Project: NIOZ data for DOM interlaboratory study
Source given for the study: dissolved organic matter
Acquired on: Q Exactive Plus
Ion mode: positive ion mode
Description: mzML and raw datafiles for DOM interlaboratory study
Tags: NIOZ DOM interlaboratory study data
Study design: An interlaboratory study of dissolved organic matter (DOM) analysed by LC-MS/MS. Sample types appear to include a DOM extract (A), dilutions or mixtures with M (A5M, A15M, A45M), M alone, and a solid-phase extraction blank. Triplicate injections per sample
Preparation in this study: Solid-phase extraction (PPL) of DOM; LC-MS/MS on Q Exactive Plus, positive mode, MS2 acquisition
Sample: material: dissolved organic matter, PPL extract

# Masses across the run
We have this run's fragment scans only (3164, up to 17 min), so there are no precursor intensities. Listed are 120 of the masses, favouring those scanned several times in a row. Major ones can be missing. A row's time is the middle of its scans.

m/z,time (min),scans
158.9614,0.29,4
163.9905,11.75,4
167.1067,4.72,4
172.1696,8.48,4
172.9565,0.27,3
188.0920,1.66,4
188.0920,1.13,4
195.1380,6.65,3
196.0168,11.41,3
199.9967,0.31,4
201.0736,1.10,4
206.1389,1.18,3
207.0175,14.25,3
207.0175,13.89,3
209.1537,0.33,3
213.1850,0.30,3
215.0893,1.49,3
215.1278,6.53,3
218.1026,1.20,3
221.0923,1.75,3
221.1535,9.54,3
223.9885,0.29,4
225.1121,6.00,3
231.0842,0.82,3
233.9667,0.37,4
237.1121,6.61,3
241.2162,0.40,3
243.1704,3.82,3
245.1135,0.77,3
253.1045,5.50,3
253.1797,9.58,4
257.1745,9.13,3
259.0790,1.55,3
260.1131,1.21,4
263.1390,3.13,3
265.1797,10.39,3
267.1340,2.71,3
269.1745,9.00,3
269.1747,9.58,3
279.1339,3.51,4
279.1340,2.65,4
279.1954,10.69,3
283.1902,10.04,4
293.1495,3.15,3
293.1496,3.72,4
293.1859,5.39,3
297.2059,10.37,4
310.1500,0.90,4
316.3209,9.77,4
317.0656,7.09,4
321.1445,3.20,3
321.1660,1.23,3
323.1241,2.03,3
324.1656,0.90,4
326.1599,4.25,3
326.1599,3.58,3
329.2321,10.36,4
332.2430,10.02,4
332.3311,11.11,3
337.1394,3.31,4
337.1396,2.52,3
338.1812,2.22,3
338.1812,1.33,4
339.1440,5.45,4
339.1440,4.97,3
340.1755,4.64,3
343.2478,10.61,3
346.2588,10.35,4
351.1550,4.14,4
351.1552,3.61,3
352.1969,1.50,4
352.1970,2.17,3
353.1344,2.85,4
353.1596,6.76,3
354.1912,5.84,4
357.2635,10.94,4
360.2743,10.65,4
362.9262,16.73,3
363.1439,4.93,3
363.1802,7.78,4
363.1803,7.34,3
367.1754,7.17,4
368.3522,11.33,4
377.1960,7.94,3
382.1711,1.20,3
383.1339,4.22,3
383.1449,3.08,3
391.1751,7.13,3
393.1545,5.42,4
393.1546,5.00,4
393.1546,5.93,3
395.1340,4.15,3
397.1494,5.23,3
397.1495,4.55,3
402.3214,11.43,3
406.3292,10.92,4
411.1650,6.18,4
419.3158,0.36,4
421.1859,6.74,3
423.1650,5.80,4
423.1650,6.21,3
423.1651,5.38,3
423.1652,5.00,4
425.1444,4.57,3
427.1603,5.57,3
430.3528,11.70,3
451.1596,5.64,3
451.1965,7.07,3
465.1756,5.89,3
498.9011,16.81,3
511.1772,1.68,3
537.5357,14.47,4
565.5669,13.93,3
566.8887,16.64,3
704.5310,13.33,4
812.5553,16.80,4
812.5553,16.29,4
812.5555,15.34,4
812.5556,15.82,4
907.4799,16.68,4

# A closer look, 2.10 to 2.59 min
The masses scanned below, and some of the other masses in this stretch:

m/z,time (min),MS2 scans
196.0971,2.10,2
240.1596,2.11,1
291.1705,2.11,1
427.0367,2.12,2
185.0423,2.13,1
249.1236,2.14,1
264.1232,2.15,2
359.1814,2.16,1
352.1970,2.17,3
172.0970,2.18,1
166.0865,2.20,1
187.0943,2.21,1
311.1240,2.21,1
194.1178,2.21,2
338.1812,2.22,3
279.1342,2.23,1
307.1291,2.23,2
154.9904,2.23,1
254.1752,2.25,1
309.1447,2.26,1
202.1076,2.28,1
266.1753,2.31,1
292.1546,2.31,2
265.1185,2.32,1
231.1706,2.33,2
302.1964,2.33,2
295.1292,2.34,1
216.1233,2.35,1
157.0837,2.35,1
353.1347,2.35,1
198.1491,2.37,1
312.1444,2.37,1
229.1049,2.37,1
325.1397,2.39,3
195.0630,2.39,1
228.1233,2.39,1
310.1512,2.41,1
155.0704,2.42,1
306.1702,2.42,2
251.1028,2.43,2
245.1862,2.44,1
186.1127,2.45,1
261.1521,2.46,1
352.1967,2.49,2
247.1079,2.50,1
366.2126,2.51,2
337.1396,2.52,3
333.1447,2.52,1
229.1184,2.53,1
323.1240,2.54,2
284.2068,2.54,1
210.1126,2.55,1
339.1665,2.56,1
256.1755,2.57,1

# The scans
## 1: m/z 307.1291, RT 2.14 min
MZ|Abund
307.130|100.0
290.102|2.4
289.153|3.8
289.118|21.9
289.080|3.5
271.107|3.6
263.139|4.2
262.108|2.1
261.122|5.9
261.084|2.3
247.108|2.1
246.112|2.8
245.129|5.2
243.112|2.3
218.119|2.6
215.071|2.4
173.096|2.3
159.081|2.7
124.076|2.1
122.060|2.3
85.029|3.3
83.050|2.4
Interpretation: Composition C15H19N2O5+; not identified further.

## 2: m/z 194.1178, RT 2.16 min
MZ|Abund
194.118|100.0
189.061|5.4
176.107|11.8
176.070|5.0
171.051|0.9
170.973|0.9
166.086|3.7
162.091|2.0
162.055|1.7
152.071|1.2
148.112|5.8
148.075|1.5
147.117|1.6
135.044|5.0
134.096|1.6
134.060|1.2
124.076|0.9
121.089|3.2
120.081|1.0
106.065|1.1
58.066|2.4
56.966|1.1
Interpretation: Composition C11H16NO2+; not identified further. (p = 1.00).
Peak assignments: 194.118: C11H16NO2+ (precursor); 176.107: C11H14NO+ loss of H2O; 166.086: C9H12NO2+ loss of C2H4; 162.091: C10H12NO+ loss of CH4O; 152.071: C8H10NO2+ loss of C3H6; 148.112: C10H14N+ loss of CH2O2; 148.075: C9H10NO+ loss of C2H6O; 135.044: C8H7O2+ loss of C3H9N; 134.096: C9H12N+ loss of C2H4O2; 134.060: C8H8NO+ loss of C3H8O; 124.076: C7H10NO+ loss of C4H6O; 121.089: C8H11N+•; 120.081: C8H10N+ loss of C3H6O2; 106.065: C7H8N+ loss of C4H8O2; 58.066: C3H8N+

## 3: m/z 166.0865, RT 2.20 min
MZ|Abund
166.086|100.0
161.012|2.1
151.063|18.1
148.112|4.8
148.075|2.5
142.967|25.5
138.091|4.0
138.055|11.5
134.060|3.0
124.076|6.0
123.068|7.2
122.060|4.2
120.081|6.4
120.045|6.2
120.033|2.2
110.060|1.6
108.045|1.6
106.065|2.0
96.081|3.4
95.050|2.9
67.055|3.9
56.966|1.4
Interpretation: Composition C9H12NO2+; not identified further. (p = 1.00).
Peak assignments: 166.086: C9H12NO2+ (precursor); 151.063: C8H9NO2+•; 148.075: C9H10NO+ loss of H2O; 138.091: C8H12NO+ loss of CO; 138.055: C7H8NO2+ loss of C2H4; 134.060: C8H8NO+ loss of CH4O; 124.076: C7H10NO+ loss of C2H2O; 123.068: C7H9NO+•; 122.060: C7H8NO+ loss of C2H4O; 120.081: C8H10N+ loss of CH2O2; 120.045: C7H6NO+ loss of C2H6O; 110.060: C6H8NO+ loss of C3H4O; 108.045: C6H6NO+ loss of C3H6O; 106.065: C7H8N+ loss of C2H4O2; 96.081: C6H10N+ loss of C3H2O2; 95.050: C6H7O+ loss of C3H5NO; 67.055: C5H7+ loss of C4H5NO2

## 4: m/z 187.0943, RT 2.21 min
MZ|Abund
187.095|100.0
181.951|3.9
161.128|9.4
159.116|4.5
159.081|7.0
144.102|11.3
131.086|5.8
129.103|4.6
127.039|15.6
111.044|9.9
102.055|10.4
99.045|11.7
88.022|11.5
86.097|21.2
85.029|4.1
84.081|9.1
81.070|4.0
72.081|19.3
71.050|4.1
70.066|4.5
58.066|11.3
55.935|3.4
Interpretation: Low-mass fragments fit 129.103 C6H13N2O+, 127.039 C6H7O3+, 111.044 C6H7O2+, 84.081 C5H10N+, 70.066 C4H8N+.

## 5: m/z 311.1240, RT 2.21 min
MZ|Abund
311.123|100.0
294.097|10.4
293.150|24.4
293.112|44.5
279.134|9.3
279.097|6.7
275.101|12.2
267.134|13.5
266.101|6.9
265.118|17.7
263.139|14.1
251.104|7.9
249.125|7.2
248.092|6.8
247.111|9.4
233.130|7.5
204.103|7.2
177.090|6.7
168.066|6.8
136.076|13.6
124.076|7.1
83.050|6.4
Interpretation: Ion formula probably C14H19N2O6+. The call may need more than this one scan. (p = 0.65).
Peak assignments: 311.123: C14H19N2O6+ (precursor); 267.134: C13H19N2O4+ loss of CO2; 251.104: C12H15N2O4+ loss of C2H4O2; 249.125: C13H17N2O3+ loss of CH2O3; 248.092: C13H14NO4+ loss of CH5NO2; 233.130: C13H17N2O2+ loss of CH2O4; 204.103: C12H14NO2+; 168.066: C8H10NO3+; 136.076: C8H10NO+; 124.076: C7H10NO+; 83.050: C5H7O+

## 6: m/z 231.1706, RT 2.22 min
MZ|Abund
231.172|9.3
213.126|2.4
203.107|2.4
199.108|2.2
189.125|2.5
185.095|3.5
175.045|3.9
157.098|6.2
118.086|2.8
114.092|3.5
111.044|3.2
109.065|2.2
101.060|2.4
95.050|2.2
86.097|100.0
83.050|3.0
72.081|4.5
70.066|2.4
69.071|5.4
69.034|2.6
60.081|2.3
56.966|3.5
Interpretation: [M+H]+ of C11H22N2O3; a weak lead is H-Ile-Val-OH, CCC(C)C(N)C(=O)NC(C(=O)O)C(C)C or something close to it. (p = 0.53). Likely class: Carboxylic acids and derivatives.
Candidates for C11H22N2O3 [M+H]+, with the chance of each: H-Ile-Val-OH, CCC(C)C(N)C(=O)NC(C(=O)O)C(C)C: 48%; Leucylvaline, CC(C)CC(N)C(=O)NC(C(=O)O)C(C)C: 6%; not listed: 46%
Peak assignments: 231.172: C11H23N2O3+ (precursor); 157.098: C7H13N2O2+ loss of C4H10O; 86.097: C5H12N+; 72.081: C4H10N+; 69.071: C5H9+

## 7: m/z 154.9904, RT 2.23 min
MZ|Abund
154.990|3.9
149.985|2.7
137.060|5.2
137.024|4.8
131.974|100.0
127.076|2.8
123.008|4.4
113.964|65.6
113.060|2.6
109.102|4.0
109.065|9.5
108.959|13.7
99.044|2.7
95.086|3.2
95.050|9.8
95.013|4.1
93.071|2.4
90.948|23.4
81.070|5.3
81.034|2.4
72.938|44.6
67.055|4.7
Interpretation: Reads as inorganic or metal-containing ion. (p = 0.80)

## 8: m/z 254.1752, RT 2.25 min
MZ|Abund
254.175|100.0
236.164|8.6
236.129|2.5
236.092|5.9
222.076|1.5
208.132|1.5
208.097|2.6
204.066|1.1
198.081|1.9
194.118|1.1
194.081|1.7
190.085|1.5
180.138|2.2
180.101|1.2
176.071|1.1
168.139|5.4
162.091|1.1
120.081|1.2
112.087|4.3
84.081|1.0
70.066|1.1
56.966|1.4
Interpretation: Composition C14H24NO3+; not identified further.

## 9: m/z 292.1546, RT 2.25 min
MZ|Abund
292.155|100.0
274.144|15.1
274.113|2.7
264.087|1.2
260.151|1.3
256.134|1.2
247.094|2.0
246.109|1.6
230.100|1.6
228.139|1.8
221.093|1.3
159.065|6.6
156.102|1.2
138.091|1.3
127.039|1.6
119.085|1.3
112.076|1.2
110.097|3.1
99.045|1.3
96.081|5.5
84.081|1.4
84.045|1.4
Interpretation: Composition C16H22NO4+; not identified further. (p = 0.97).
Peak assignments: 292.155: C16H22NO4+ (precursor); 274.144: C16H20NO3+ loss of H2O; 256.134: C16H18NO2+ loss of 2 H2O; 228.139: C15H18NO+ loss of CH2O2 + H2O; 159.065: C7H11O4+; 156.102: C8H14NO2+; 138.091: C8H12NO+; 127.039: C6H7O3+; 119.085: C9H11+; 112.076: C6H10NO+; 110.097: C7H12N+; 99.045: C5H7O2+; 96.081: C6H10N+; 84.081: C5H10N+; 84.045: C4H6NO+

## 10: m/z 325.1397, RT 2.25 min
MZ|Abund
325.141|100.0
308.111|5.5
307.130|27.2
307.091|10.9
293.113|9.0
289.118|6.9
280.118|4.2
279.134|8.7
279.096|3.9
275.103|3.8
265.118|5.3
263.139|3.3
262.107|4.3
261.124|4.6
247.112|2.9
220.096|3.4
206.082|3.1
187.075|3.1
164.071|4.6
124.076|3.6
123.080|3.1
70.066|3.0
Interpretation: C15H21N2O6+; most likely C15H20N2O6 as [M+H]+. No structure assigned. (p = 0.75).
Peak assignments: 325.141: C15H21N2O6+ (precursor); 307.130: C15H19N2O5+ loss of H2O; 293.113: C14H17N2O5+ loss of CH4O; 280.118: C14H18NO5+ loss of CH3NO; 279.134: C14H19N2O4+ loss of CH2O2; 275.103: C14H15N2O4+; 265.118: C13H17N2O4+ loss of C2H4O2; 263.139: C14H19N2O3+ loss of CH2O3; 261.124: C14H17N2O3+ loss of CH2O2 + H2O; 206.082: C11H12NO3+; 164.071: C9H10NO2+; 124.076: C7H10NO+; 123.080: C8H11O+; 70.066: C4H8N+

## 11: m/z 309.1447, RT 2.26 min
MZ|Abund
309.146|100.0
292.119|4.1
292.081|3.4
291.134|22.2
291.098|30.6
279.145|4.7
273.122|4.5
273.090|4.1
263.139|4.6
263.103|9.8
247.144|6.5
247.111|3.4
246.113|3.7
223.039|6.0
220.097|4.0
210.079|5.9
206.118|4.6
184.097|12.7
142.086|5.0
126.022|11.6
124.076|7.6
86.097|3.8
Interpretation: Ion formula probably C15H21N2O5+. (p = 0.63).
Peak assignments: 309.146: C15H21N2O5+ (precursor); 292.119: C15H18NO5+ loss of NH3; 291.134: C15H19N2O4+ loss of H2O; 263.103: C13H15N2O4+ loss of C2H6O; 247.144: C14H19N2O2+ loss of CH2O3; 246.113: C14H16NO3+ loss of CH5NO2; 220.097: C12H14NO3+ loss of C3H7NO2; 210.079: C13H10N2O+•; 206.118: C12H16NO2+; 184.097: C9H14NO3+; 142.086: C7H12NO2+; 124.076: C7H10NO+; 86.097: C5H12N+

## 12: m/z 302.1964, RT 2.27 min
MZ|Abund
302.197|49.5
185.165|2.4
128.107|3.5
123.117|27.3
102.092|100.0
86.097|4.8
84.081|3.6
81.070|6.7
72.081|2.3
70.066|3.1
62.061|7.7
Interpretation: Tentatively CC1(C)CC(OC(=O)CCC(=O)O)CC(C)(C)N1CCO (C15H27NO5, [M+H]+). (p = 0.70).
Candidates for C15H27NO5 [M+H]+, with the chance of each: CC1(C)CC(OC(=O)CCC(=O)O)CC(C)(C)N1CCO: 70%; not listed: 30%
Peak assignments: 302.197: C15H28NO5+ (precursor); 123.117: C9H15+; 102.092: C5H12NO+; 86.097: C5H12N+; 81.070: C6H9+; 62.061: C2H8NO+

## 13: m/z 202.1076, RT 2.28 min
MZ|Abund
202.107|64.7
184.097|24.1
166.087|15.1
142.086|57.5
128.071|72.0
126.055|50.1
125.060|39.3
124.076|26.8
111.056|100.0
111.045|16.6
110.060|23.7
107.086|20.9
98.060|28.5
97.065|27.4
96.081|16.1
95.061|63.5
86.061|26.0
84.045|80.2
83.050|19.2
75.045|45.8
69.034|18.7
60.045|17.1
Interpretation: Composition C9H16NO4+; not identified further. (p = 0.99).
Peak assignments: 202.107: C9H16NO4+ (precursor); 184.097: C9H14NO3+ loss of H2O; 166.087: C9H12NO2+ loss of 2 H2O; 142.086: C7H12NO2+ loss of C2H4O2; 128.071: C6H10NO2+ loss of C3H6O2; 126.055: C6H8NO2+ loss of C3H8O2; 125.060: C7H9O2+ loss of C2H7NO2; 124.076: C7H10NO+ loss of C2H6O3; 111.045: C6H7O2+ loss of C3H9NO2; 110.060: C6H8NO+ loss of C3H8O3; 107.086: C8H11+ loss of CH5NO4; 98.060: C5H8NO+; 97.065: C6H9O+; 96.081: C6H10N+; 86.061: C4H8NO+; 84.045: C4H6NO+; 83.050: C5H7O+; 75.045: C3H7O2+; 69.034: C4H5O+; 60.045: C2H6NO+

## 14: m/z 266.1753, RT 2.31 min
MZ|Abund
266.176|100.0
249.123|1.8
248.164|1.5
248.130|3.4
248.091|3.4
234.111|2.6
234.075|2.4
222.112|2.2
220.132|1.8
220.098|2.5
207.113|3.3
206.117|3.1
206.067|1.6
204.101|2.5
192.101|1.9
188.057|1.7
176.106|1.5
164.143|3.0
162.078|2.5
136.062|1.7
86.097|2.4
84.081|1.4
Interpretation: Composition C15H24NO3+; not identified further. A better scan would help confirm this.

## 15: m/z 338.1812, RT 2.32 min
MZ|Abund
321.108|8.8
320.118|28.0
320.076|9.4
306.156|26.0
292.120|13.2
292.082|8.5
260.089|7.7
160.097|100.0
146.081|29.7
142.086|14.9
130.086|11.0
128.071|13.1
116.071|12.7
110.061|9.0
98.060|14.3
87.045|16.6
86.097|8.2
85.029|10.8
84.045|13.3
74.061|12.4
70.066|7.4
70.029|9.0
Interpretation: C14H28NO8+; most likely C14H27NO8 as [M+H]+. No structure assigned. (p = 0.95). Likely class: Organooxygen compounds.
Peak assignments: 306.156: C13H24NO7+ loss of CH4O; 160.097: C7H14NO3+; 146.081: C6H12NO3+; 142.086: C7H12NO2+; 130.086: C6H12NO2+; 128.071: C6H10NO2+; 116.071: C5H10NO2+; 110.061: C6H8NO+; 98.060: C5H8NO+; 87.045: C4H7O2+; 86.097: C5H12N+; 85.029: C4H5O2+; 84.045: C4H6NO+; 74.061: C3H8NO+; 70.066: C4H8N+; 70.029: C3H4NO+

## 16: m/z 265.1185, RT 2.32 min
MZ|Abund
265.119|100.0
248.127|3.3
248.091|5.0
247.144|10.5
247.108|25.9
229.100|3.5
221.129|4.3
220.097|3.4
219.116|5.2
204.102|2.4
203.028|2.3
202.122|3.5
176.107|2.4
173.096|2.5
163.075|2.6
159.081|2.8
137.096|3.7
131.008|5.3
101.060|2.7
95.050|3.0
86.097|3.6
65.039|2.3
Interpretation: Ion formula probably C13H17N2O4+. (p = 0.84).
Candidates for C13H16N2O4 [M+H]+, with the chance of each: COc1ccc(C2=NNC(=O)CC2CO)cc1OC: 14%; not listed: 86%
Peak assignments: 265.119: C13H17N2O4+ (precursor); 247.108: C13H15N2O3+ loss of H2O; 221.129: C12H17N2O2+ loss of CO2; 220.097: C12H14NO3+ loss of CH3NO; 204.102: C12H14NO2+ loss of CH3NO2; 176.107: C11H14NO+ loss of C2H3NO3; 173.096: C12H13O+ loss of CH4N2O3; 163.075: C10H11O2+; 159.081: C11H11O+; 137.096: C9H13O+; 101.060: C5H9O2+; 95.050: C6H7O+; 86.097: C5H12N+; 65.039: C5H5+

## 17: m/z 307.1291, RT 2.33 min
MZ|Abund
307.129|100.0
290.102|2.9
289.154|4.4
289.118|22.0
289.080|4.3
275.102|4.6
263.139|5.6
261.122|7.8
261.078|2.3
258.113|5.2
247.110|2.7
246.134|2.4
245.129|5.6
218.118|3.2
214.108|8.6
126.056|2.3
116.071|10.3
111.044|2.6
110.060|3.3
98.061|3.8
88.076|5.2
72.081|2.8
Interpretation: Composition C15H19N2O5+; not identified further.

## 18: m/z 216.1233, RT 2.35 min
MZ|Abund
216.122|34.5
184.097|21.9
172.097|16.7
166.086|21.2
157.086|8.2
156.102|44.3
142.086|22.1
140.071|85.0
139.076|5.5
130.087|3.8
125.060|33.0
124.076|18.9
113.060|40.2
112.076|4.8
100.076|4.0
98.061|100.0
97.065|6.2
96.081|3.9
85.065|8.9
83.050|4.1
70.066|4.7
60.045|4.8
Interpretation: Composition C10H18NO4+; not identified further. (p = 1.00).
Peak assignments: 216.122: C10H18NO4+ (precursor); 184.097: C9H14NO3+ loss of CH4O; 172.097: C8H14NO3+ loss of C2H4O; 166.086: C9H12NO2+; 157.086: C8H13O3+ loss of C2H5NO; 156.102: C8H14NO2+ loss of C2H4O2; 142.086: C7H12NO2+ loss of C3H6O2; 140.071: C7H10NO2+ loss of C3H8O2; 139.076: C8H11O2+ loss of C2H7NO2; 125.060: C7H9O2+ loss of C3H9NO2; 124.076: C7H10NO+ loss of C3H8O3; 113.060: C6H9O2+; 112.076: C6H10NO+; 100.076: C5H10NO+; 98.061: C5H8NO+; 97.065: C6H9O+; 85.065: C5H9O+; 83.050: C5H7O+; 70.066: C4H8N+; 60.045: C2H6NO+

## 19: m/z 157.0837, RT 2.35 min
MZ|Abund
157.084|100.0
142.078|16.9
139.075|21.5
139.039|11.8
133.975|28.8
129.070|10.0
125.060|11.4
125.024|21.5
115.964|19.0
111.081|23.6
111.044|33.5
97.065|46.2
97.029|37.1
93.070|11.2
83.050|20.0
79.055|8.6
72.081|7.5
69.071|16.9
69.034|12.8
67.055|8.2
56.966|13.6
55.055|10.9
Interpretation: Low-mass fragments fit 111.044 C6H7O2+, 97.029 C5H5O2+, 83.050 C5H7O+.

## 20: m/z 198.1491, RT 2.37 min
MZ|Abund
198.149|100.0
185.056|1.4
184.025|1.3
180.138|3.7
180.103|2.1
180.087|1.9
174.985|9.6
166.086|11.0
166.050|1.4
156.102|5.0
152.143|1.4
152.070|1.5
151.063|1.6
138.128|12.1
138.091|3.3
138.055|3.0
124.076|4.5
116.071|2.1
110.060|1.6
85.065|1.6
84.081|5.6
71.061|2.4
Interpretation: Composition C11H20NO2+; not identified further. (p = 0.99).
Peak assignments: 198.149: C11H20NO2+ (precursor); 180.138: C11H18NO+ loss of H2O; 156.102: C8H14NO2+ loss of C3H6; 152.143: C10H18N+ loss of CH2O2; 138.128: C9H16N+ loss of C2H4O2; 138.091: C8H12NO+ loss of C3H8O; 124.076: C7H10NO+ loss of C4H10O; 116.071: C5H10NO2+ loss of C6H10; 110.060: C6H8NO+ loss of C5H12O; 85.065: C5H9O+; 84.081: C5H10N+

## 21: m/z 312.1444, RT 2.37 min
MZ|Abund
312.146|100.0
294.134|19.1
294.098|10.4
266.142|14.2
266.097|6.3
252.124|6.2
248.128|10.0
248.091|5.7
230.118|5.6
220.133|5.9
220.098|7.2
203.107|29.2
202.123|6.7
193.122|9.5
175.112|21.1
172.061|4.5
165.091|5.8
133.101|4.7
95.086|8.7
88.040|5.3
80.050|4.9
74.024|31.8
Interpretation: C15H22NO6+; most likely C15H21NO6 as [M+H]+. No structure assigned. (p = 0.95).
Candidates for C15H21NO6 [M+H]+, with the chance of each: Domoic acid, CC(=CC=CC(C)C(=O)O)C1CNC(C(=O)O)C1CC(=O)O: 28%; not listed: 72%
Peak assignments: 312.146: C15H22NO6+ (precursor); 294.134: C15H20NO5+ loss of H2O; 252.124: C13H18NO4+ loss of C2H4O2; 248.128: C14H18NO3+ loss of CH2O2 + H2O; 230.118: C14H16NO2+; 220.133: C13H18NO2+ loss of C2H4O4; 220.098: C12H14NO3+ loss of C3H8O3; 203.107: C13H15O2+; 202.123: C13H16NO+; 193.122: C12H17O2+; 175.112: C12H15O+; 172.061: C7H10NO4+; 165.091: C10H13O2+; 133.101: C10H13+; 95.086: C7H11+; 88.040: C3H6NO2+; 80.050: C5H6N+; 74.024: C2H4NO2+

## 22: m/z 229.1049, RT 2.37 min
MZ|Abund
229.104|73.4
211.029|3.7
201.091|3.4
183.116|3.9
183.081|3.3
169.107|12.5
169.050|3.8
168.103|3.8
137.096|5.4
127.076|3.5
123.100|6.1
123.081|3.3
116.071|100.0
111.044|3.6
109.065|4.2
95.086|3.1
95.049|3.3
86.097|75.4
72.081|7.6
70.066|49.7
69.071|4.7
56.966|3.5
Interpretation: Low-mass fragments fit 86.097 C5H12N+, 72.081 C4H10N+.

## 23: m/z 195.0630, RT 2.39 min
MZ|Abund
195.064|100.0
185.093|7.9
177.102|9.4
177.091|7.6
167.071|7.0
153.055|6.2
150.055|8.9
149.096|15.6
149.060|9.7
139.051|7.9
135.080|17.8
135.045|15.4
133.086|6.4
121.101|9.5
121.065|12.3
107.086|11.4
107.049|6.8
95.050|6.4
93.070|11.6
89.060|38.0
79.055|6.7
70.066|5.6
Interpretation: Low-mass fragments fit 153.055 C8H9O3+, 150.055 C8H8NO2+, 139.051 C6H7N2O2+, 95.050 C6H7O+, 93.070 C7H9+, 89.060 C4H9O2+, 79.055 C6H7+.

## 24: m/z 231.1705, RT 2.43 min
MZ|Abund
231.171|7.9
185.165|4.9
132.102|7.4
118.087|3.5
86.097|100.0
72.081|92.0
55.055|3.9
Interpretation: Level 3: C11H22N2O3 | [M+H]+ | ValylIsoleucine or isomer | CCC(C)C(NC(=O)C(N)C(C)C)C(=O)O The isomer Leucylvaline (CC(C)CC(N)C(=O)NC(C(=O)O)C(C)C) fits about as well. Class: Organic acids and derivatives / Carboxylic acids and derivatives.
Peak assignments: 231.171: C11H23N2O3+ (precursor); 185.165: C10H21N2O+ loss of CH2O2; 132.102: C6H14NO2+ loss of C5H9NO; 86.097: C5H12N+; 72.081: C4H10N+; 55.055: C4H7+

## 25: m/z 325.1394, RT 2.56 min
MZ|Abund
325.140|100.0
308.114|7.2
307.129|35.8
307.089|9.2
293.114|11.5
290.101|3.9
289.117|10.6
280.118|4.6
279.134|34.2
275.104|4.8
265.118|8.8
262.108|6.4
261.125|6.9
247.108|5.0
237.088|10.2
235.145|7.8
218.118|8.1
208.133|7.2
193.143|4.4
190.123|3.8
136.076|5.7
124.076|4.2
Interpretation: Composition C15H21N2O6+; not identified further. (p = 0.99).
Peak assignments: 325.140: C15H21N2O6+ (precursor); 308.114: C15H18NO6+ loss of NH3; 293.114: C14H17N2O5+ loss of CH4O; 280.118: C14H18NO5+ loss of CH3NO; 279.134: C14H19N2O4+ loss of CH2O2; 275.104: C14H15N2O4+; 262.108: C14H16NO4+ loss of CH5NO2; 261.125: C14H17N2O3+ loss of CH2O2 + H2O; 247.108: C13H15N2O3+ loss of C2H6O3; 237.088: C11H13N2O4+ loss of C4H8O2; 235.145: C13H19N2O2+ loss of C2H2O4; 218.118: C13H16NO2+; 208.133: C12H18NO2+; 190.123: C12H16NO+; 136.076: C8H10NO+; 124.076: C7H10NO+

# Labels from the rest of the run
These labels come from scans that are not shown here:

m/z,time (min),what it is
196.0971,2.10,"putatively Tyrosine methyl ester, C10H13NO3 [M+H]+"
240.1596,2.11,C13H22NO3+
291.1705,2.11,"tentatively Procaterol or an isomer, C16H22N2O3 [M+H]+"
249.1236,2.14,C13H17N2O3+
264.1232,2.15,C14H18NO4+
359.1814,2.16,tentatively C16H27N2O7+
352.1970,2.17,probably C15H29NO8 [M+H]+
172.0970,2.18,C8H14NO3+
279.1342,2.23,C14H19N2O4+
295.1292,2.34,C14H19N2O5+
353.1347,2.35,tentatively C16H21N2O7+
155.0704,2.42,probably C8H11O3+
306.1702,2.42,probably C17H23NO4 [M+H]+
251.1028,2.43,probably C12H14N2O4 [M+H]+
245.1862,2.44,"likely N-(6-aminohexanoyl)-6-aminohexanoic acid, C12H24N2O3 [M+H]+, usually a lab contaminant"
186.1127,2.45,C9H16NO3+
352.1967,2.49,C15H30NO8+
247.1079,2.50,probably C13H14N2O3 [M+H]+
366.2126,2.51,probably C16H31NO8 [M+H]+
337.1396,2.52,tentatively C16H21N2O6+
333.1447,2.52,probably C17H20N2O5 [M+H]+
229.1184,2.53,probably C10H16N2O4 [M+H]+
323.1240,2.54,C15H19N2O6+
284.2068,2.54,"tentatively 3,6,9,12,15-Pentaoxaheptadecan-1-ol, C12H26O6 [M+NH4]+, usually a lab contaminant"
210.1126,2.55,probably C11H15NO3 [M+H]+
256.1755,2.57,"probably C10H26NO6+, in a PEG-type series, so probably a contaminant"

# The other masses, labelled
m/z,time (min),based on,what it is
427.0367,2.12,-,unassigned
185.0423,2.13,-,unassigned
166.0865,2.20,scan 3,C9H12NO2+
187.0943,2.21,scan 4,unassigned
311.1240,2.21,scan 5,tentatively C14H19N2O6+
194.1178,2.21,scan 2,C11H16NO2+
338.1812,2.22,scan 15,probably C14H27NO8 [M+H]+
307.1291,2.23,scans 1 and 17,probably C15H19N2O5+
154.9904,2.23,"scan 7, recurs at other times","probably an inorganic or metal-containing ion (perhaps background, or a peak's tail)"
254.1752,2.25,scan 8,probably C14H24NO3+
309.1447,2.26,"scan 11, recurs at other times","tentatively C15H21N2O5+ (perhaps background, or a peak's tail)"
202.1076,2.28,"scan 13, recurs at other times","C9H16NO4+ (perhaps background, or a peak's tail)"
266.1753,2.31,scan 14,probably C15H24NO3+
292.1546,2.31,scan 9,C16H22NO4+
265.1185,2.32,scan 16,tentatively C13H17N2O4+
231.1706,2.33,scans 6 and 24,"tentatively H-Ile-Val-OH or an isomer, C11H22N2O3 [M+H]+"
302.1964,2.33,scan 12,"tentatively CC1(C)CC(OC(=O)CCC(=O)O)CC(C)(C)N1CCO, C15H27NO5 [M+H]+, usually a lab contaminant"
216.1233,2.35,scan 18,C10H18NO4+
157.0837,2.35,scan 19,unassigned
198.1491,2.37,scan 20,C11H20NO2+
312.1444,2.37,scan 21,probably C15H21NO6 [M+H]+
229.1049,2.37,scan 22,unassigned
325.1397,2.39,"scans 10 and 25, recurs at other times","probably C15H20N2O6 [M+H]+ (perhaps background, or a peak's tail)"
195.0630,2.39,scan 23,unassigned
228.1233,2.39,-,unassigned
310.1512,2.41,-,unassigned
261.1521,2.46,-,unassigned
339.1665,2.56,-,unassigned